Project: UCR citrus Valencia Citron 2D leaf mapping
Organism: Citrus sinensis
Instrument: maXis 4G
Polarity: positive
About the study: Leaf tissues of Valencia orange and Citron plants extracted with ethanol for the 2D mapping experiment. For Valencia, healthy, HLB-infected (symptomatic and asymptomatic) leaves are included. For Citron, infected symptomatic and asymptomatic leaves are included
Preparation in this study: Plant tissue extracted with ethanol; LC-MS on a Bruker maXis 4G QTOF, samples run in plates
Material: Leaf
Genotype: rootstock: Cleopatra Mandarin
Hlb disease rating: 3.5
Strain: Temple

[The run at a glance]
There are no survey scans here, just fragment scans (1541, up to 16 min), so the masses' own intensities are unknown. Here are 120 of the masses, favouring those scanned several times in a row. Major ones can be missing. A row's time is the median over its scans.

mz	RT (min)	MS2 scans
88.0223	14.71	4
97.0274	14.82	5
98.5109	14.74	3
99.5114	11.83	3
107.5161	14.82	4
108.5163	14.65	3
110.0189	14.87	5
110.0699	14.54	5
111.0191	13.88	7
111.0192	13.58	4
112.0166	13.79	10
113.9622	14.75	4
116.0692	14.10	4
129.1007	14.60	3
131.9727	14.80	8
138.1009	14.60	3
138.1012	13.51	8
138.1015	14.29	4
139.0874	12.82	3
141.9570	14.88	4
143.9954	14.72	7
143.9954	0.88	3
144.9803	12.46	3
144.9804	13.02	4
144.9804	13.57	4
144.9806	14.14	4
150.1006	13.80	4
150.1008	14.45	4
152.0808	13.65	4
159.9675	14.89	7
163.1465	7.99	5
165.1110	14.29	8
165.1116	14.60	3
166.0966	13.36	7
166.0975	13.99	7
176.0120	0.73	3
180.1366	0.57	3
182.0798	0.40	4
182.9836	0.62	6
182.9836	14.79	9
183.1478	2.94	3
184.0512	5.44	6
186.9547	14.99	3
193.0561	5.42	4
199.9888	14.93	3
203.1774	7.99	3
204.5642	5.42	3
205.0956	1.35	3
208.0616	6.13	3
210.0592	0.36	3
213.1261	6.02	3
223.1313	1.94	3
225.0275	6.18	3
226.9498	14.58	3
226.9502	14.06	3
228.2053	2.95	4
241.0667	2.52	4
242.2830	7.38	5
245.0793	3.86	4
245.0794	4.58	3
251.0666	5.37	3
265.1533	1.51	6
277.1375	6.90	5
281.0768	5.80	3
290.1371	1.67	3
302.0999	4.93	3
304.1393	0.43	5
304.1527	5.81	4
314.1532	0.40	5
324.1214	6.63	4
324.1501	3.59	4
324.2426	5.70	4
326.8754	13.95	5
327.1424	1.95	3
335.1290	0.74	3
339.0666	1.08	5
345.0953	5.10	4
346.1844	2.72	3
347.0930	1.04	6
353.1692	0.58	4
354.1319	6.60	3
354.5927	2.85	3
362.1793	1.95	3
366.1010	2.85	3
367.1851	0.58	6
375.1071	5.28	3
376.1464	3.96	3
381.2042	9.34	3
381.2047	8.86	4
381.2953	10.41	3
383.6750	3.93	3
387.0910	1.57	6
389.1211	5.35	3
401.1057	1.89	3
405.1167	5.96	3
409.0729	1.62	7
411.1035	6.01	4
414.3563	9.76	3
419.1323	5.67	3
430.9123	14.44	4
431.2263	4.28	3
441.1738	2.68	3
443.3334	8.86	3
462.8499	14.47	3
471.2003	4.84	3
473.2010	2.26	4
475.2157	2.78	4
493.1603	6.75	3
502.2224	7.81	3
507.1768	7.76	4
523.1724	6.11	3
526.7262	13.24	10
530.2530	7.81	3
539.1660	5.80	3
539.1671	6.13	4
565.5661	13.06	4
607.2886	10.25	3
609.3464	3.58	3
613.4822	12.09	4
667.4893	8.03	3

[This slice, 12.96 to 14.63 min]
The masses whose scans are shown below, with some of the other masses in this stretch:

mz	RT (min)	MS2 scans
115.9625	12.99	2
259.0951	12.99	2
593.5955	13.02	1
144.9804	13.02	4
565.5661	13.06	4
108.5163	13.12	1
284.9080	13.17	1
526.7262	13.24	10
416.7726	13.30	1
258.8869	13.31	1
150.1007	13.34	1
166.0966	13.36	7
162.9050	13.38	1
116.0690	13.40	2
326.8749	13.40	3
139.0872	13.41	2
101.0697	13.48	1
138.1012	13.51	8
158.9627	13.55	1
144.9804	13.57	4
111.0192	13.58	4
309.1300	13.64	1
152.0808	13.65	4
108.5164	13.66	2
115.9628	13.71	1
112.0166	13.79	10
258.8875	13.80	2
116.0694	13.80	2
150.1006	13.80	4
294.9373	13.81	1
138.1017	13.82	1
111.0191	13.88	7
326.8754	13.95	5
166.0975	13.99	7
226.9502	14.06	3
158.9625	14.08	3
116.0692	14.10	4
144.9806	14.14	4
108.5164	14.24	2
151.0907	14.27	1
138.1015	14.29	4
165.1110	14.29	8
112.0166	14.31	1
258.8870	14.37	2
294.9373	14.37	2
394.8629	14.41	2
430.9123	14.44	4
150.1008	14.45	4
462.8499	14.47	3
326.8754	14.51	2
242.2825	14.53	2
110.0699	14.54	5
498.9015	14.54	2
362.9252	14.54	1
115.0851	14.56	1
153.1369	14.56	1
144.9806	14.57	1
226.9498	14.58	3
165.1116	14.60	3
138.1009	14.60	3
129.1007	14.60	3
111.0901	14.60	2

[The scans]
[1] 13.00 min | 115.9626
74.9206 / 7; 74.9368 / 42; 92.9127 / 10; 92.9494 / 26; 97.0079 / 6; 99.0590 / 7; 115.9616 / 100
Reads as inorganic or metal-containing ion. A better scan would help confirm this.

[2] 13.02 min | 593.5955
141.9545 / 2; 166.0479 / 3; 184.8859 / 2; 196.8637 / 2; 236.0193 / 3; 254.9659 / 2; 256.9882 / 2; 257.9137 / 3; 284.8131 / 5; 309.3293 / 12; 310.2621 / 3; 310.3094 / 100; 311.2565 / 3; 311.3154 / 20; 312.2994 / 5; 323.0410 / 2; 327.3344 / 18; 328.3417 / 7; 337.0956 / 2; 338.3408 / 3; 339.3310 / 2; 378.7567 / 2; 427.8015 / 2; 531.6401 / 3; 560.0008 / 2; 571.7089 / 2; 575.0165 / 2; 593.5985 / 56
[M+H]+ of C38H76N2O2; probably CCCCCCCCCCCCCCCCCC(=O)NCCNC(=O)CCCCCCCCCCCCCCCCC or a near isomer. Class: Fatty Acyls.
Fragment ions:
310.3094 C20H40NO+
327.3344 C20H43N2O+
593.5985 C38H77N2O2+ (precursor)

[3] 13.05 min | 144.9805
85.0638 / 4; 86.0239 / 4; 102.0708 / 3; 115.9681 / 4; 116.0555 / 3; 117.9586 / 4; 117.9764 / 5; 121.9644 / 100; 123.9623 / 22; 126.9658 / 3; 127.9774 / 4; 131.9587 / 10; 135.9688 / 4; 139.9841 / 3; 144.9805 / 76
Reads as inorganic or metal-containing ion.

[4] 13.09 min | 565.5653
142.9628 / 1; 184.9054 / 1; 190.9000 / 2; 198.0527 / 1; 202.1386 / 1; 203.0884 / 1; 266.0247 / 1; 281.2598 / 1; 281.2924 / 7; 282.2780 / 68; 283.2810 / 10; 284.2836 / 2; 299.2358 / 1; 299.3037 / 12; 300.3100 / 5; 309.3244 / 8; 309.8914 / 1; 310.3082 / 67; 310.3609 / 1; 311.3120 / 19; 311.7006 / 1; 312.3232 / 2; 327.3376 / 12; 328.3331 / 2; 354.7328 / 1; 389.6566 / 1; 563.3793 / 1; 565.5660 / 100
[M+H]+ of C36H72N2O2; probably N-[2-(hexadecanoylamino)ethyl]octadecanamide, CCCCCCCCCCCCCCCCCC(=O)NCCNC(=O)CCCCCCCCCCCCCCC or a near isomer. Class: Fatty Acyls.
Fragment ions:
281.2924 C18H37N2+
282.2780 C18H36NO+
299.3037 C18H39N2O+
309.3244 C20H41N2+
310.3082 C20H40NO+
327.3376 C20H43N2O+
565.5660 C36H73N2O2+ (precursor)

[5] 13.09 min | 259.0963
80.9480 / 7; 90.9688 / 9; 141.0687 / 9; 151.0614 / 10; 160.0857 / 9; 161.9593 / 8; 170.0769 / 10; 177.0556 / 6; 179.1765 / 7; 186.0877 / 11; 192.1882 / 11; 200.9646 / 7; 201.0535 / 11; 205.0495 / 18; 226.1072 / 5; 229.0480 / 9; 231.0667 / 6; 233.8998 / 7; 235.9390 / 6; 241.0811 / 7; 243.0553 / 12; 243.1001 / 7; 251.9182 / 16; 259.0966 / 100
Best ion formula, uncertain: C15H15O4+.

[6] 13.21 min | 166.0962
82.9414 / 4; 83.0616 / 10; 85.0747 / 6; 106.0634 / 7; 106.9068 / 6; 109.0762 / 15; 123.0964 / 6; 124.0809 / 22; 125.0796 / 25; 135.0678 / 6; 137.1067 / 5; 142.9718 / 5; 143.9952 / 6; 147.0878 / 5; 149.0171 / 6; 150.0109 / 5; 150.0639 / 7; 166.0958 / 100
Best ion formula, uncertain: C8H12N3O+. A better scan would help confirm this.

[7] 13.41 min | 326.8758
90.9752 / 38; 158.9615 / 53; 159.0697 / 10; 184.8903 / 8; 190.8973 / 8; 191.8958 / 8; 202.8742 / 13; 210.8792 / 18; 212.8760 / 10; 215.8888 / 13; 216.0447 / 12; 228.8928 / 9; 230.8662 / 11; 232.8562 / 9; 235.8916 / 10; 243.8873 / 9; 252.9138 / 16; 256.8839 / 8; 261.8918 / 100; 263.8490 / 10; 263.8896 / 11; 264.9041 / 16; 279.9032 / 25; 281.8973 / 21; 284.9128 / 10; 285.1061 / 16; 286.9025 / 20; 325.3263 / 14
Reads as inorganic or metal-containing ion. A better scan would help confirm this.

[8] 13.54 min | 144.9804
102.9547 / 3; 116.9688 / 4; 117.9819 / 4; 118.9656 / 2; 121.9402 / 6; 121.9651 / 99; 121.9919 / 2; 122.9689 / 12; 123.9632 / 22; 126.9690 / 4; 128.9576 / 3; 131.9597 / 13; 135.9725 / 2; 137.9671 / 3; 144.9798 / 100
Reads as inorganic or metal-containing ion.

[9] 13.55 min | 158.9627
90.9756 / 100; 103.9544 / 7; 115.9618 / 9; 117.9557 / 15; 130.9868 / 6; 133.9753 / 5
Reads as salt cluster ion. A better scan would help confirm this.

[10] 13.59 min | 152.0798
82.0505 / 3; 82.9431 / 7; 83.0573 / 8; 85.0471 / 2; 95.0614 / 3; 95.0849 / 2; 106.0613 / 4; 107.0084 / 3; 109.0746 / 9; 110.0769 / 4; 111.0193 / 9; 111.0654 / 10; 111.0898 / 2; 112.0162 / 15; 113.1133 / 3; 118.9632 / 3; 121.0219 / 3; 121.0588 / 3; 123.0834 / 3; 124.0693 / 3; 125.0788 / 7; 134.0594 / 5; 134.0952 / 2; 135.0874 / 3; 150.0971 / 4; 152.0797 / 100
Neutral losses: HNCO to 109.0746. Low-mass fragments fit 111.0654 C4H7N4+.

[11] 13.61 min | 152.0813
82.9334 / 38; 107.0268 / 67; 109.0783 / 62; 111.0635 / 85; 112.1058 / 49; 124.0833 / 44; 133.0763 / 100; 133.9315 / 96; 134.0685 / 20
Best ion formula, uncertain: C7H10N3O+.

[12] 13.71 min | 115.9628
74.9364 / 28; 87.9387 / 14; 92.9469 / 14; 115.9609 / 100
Reads as inorganic or metal-containing ion. A better scan would help confirm this.

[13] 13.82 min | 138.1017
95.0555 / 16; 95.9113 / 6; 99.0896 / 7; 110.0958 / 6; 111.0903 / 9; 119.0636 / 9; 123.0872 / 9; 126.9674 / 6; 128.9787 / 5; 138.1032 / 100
Best ion formula, uncertain: C7H12N3+. A better scan would help confirm this.

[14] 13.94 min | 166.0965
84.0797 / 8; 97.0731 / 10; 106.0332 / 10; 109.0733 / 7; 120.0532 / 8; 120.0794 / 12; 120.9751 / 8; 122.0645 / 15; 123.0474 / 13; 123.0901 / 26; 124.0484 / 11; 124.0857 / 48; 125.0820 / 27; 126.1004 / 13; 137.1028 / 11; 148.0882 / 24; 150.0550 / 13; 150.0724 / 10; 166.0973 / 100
Composition C8H12N3O+; not identified further. A better scan would help confirm this.

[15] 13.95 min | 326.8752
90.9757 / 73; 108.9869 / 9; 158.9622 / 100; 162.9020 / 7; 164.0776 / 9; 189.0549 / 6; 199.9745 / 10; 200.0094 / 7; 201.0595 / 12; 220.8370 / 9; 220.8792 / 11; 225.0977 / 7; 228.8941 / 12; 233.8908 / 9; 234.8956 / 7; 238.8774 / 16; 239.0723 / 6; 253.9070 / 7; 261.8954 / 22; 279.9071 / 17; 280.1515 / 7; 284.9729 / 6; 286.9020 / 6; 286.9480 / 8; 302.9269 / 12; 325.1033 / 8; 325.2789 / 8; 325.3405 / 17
Reads as salt cluster ion (C2H4O4Cl2F3Na3K+). A better scan would help confirm this.

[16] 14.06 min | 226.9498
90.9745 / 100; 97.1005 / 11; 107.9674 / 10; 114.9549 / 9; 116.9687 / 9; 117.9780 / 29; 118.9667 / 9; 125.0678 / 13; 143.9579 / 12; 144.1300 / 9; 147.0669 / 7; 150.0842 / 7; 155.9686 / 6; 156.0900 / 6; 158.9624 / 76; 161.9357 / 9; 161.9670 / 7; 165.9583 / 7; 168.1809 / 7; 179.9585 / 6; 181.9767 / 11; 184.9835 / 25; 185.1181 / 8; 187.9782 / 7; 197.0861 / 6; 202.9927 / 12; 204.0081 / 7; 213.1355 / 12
Reads as salt cluster ion. A better scan would help confirm this.

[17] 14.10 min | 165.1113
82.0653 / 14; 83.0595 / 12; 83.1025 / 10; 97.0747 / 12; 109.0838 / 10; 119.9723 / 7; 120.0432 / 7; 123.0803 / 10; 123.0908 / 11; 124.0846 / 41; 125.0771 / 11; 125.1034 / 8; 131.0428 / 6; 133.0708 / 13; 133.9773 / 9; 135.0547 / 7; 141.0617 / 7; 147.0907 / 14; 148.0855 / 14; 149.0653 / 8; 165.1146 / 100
Neutral losses: NH3 to 148.0855. Low-mass fragments fit 82.0653 C5H8N+.

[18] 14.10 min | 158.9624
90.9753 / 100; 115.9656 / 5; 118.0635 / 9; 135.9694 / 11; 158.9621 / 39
Reads as salt cluster ion. A better scan would help confirm this.

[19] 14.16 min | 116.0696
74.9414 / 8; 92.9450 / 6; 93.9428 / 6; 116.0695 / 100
Best ion formula, uncertain: C5H10NO2+. A better scan would help confirm this.

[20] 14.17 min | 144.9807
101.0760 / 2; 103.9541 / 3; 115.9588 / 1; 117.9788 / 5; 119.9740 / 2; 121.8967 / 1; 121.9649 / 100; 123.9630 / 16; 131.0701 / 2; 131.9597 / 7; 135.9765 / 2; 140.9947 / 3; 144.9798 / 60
Reads as inorganic or metal-containing ion.

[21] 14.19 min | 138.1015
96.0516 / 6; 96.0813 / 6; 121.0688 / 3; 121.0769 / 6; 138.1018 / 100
Ion C7H12N3+, likely [M+H]+ of C7H11N3; structure open.
Fragment ions:
96.0813 C6H10N+ (loss of CH2N2)
121.0769 C7H9N2+ (loss of NH3)
138.1018 C7H12N3+ (precursor)
Ranked candidates for C7H11N3 [M+H]+:
34% Isaxonine, CC(C)Nc1ncccn1
4% (2-ethyl-3,4-dihydro-2H-pyrrol-5-yl)cyanamide, CCC1CCC(NC#N)=N1
62% none of these

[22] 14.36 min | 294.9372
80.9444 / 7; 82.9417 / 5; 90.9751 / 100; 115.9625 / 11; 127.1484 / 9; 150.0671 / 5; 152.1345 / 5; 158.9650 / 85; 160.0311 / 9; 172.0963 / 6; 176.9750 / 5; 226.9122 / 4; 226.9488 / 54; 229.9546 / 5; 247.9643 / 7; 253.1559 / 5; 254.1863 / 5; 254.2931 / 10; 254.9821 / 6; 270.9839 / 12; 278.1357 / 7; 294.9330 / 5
Reads as salt cluster ion.

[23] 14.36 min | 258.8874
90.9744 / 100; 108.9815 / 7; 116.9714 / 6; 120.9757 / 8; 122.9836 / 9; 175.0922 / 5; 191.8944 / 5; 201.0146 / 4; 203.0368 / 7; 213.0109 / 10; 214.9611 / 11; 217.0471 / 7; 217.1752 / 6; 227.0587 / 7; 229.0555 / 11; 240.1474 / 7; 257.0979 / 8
Reads as salt cluster ion (CH5O4Cl2Na3K+). A better scan would help confirm this.

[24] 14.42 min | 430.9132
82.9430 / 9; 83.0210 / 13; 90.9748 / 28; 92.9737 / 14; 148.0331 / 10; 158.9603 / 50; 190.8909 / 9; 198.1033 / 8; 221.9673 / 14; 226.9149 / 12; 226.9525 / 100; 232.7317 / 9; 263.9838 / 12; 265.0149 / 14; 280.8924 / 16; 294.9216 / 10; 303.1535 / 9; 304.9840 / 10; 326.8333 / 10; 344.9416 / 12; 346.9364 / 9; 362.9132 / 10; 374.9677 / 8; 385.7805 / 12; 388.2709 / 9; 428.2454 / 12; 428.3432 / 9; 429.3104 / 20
Reads as salt cluster ion. A better scan would help confirm this.

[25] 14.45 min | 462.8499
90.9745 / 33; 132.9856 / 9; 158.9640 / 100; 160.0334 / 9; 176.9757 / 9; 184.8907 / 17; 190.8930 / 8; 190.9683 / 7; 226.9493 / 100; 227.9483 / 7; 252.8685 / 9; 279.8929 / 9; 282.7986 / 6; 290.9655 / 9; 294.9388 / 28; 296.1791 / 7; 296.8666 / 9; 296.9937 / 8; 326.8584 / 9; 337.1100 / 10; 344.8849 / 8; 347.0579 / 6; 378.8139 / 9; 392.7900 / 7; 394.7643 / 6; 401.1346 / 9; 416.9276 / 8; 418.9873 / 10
Reads as inorganic or metal-containing ion. A better scan would help confirm this.

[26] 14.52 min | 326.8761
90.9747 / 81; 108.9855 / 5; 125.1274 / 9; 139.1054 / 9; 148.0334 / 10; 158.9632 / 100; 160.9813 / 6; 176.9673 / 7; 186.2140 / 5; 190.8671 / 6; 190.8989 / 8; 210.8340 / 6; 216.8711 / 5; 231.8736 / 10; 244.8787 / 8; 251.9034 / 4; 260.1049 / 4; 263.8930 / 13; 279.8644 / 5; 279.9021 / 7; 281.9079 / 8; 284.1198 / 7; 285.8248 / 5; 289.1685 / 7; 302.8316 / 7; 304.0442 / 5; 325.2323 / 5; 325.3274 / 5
Reads as inorganic or metal-containing ion. A better scan would help confirm this.

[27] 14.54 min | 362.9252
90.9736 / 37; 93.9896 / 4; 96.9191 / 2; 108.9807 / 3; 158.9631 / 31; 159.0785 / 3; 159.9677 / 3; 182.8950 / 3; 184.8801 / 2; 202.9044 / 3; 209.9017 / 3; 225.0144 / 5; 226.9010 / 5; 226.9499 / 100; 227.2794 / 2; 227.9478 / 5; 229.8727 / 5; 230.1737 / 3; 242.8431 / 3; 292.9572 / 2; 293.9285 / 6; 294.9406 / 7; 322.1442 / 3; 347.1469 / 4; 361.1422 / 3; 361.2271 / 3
Reads as salt cluster ion.

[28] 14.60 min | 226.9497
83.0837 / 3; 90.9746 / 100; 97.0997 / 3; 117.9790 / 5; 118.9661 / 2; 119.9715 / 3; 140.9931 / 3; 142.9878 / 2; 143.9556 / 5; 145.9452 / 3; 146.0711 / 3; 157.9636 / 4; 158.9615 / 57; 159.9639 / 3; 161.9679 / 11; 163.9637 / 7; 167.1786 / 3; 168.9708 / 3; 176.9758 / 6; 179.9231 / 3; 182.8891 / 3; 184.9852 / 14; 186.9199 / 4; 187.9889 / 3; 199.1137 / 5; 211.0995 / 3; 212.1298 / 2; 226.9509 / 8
Reads as salt cluster ion.

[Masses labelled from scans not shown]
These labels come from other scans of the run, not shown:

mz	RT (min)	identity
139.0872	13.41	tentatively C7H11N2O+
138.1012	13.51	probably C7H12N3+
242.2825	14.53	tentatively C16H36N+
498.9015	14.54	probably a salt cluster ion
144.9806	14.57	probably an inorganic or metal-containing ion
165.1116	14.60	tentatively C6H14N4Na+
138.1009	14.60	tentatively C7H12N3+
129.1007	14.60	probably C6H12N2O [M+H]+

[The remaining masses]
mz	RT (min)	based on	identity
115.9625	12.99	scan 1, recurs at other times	probably an inorganic or metal-containing ion (perhaps background, or a peak's tail)
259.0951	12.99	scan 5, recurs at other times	tentatively C15H15O4+ (perhaps background, or a peak's tail)
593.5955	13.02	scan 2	likely CCCCCCCCCCCCCCCCCC(=O)NCCNC(=O)CCCCCCCCCCCCCCCCC or an isomer, C38H76N2O2 [M+H]+, usually a lab contaminant
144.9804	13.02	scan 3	probably an inorganic or metal-containing ion
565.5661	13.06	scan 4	likely N-[2-(hexadecanoylamino)ethyl]octadecanamide or an isomer, C36H72N2O2 [M+H]+, usually a lab contaminant
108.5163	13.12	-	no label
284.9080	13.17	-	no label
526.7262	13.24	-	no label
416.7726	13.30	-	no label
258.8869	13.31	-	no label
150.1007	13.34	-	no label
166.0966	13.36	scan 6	tentatively C8H12N3O+
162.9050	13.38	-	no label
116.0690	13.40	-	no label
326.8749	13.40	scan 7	probably an inorganic or metal-containing ion
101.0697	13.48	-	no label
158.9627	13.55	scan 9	probably a salt cluster ion
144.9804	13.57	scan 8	probably an inorganic or metal-containing ion
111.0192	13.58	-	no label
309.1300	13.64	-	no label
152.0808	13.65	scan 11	tentatively C7H10N3O+
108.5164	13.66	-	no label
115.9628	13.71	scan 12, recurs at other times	probably an inorganic or metal-containing ion (perhaps background, or a peak's tail)
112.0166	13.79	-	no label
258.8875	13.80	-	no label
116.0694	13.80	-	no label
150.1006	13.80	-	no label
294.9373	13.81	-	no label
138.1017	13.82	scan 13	tentatively C7H12N3+
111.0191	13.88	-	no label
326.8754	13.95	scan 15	probably a salt cluster ion
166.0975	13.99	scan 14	probably C8H12N3O+
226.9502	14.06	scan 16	probably a salt cluster ion
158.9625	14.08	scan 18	probably a salt cluster ion
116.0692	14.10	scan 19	tentatively C5H10NO2+
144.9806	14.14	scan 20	probably an inorganic or metal-containing ion
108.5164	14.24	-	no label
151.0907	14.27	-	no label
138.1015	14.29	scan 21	probably C7H11N3 [M+H]+
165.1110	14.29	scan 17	no label
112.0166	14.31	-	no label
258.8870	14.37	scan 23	probably a salt cluster ion
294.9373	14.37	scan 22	probably a salt cluster ion
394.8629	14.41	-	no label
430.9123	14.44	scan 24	probably a salt cluster ion
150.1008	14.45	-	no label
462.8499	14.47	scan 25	probably an inorganic or metal-containing ion
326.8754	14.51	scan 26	probably an inorganic or metal-containing ion
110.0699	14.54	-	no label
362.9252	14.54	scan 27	probably a salt cluster ion
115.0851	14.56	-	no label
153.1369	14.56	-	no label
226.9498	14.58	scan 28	probably a salt cluster ion
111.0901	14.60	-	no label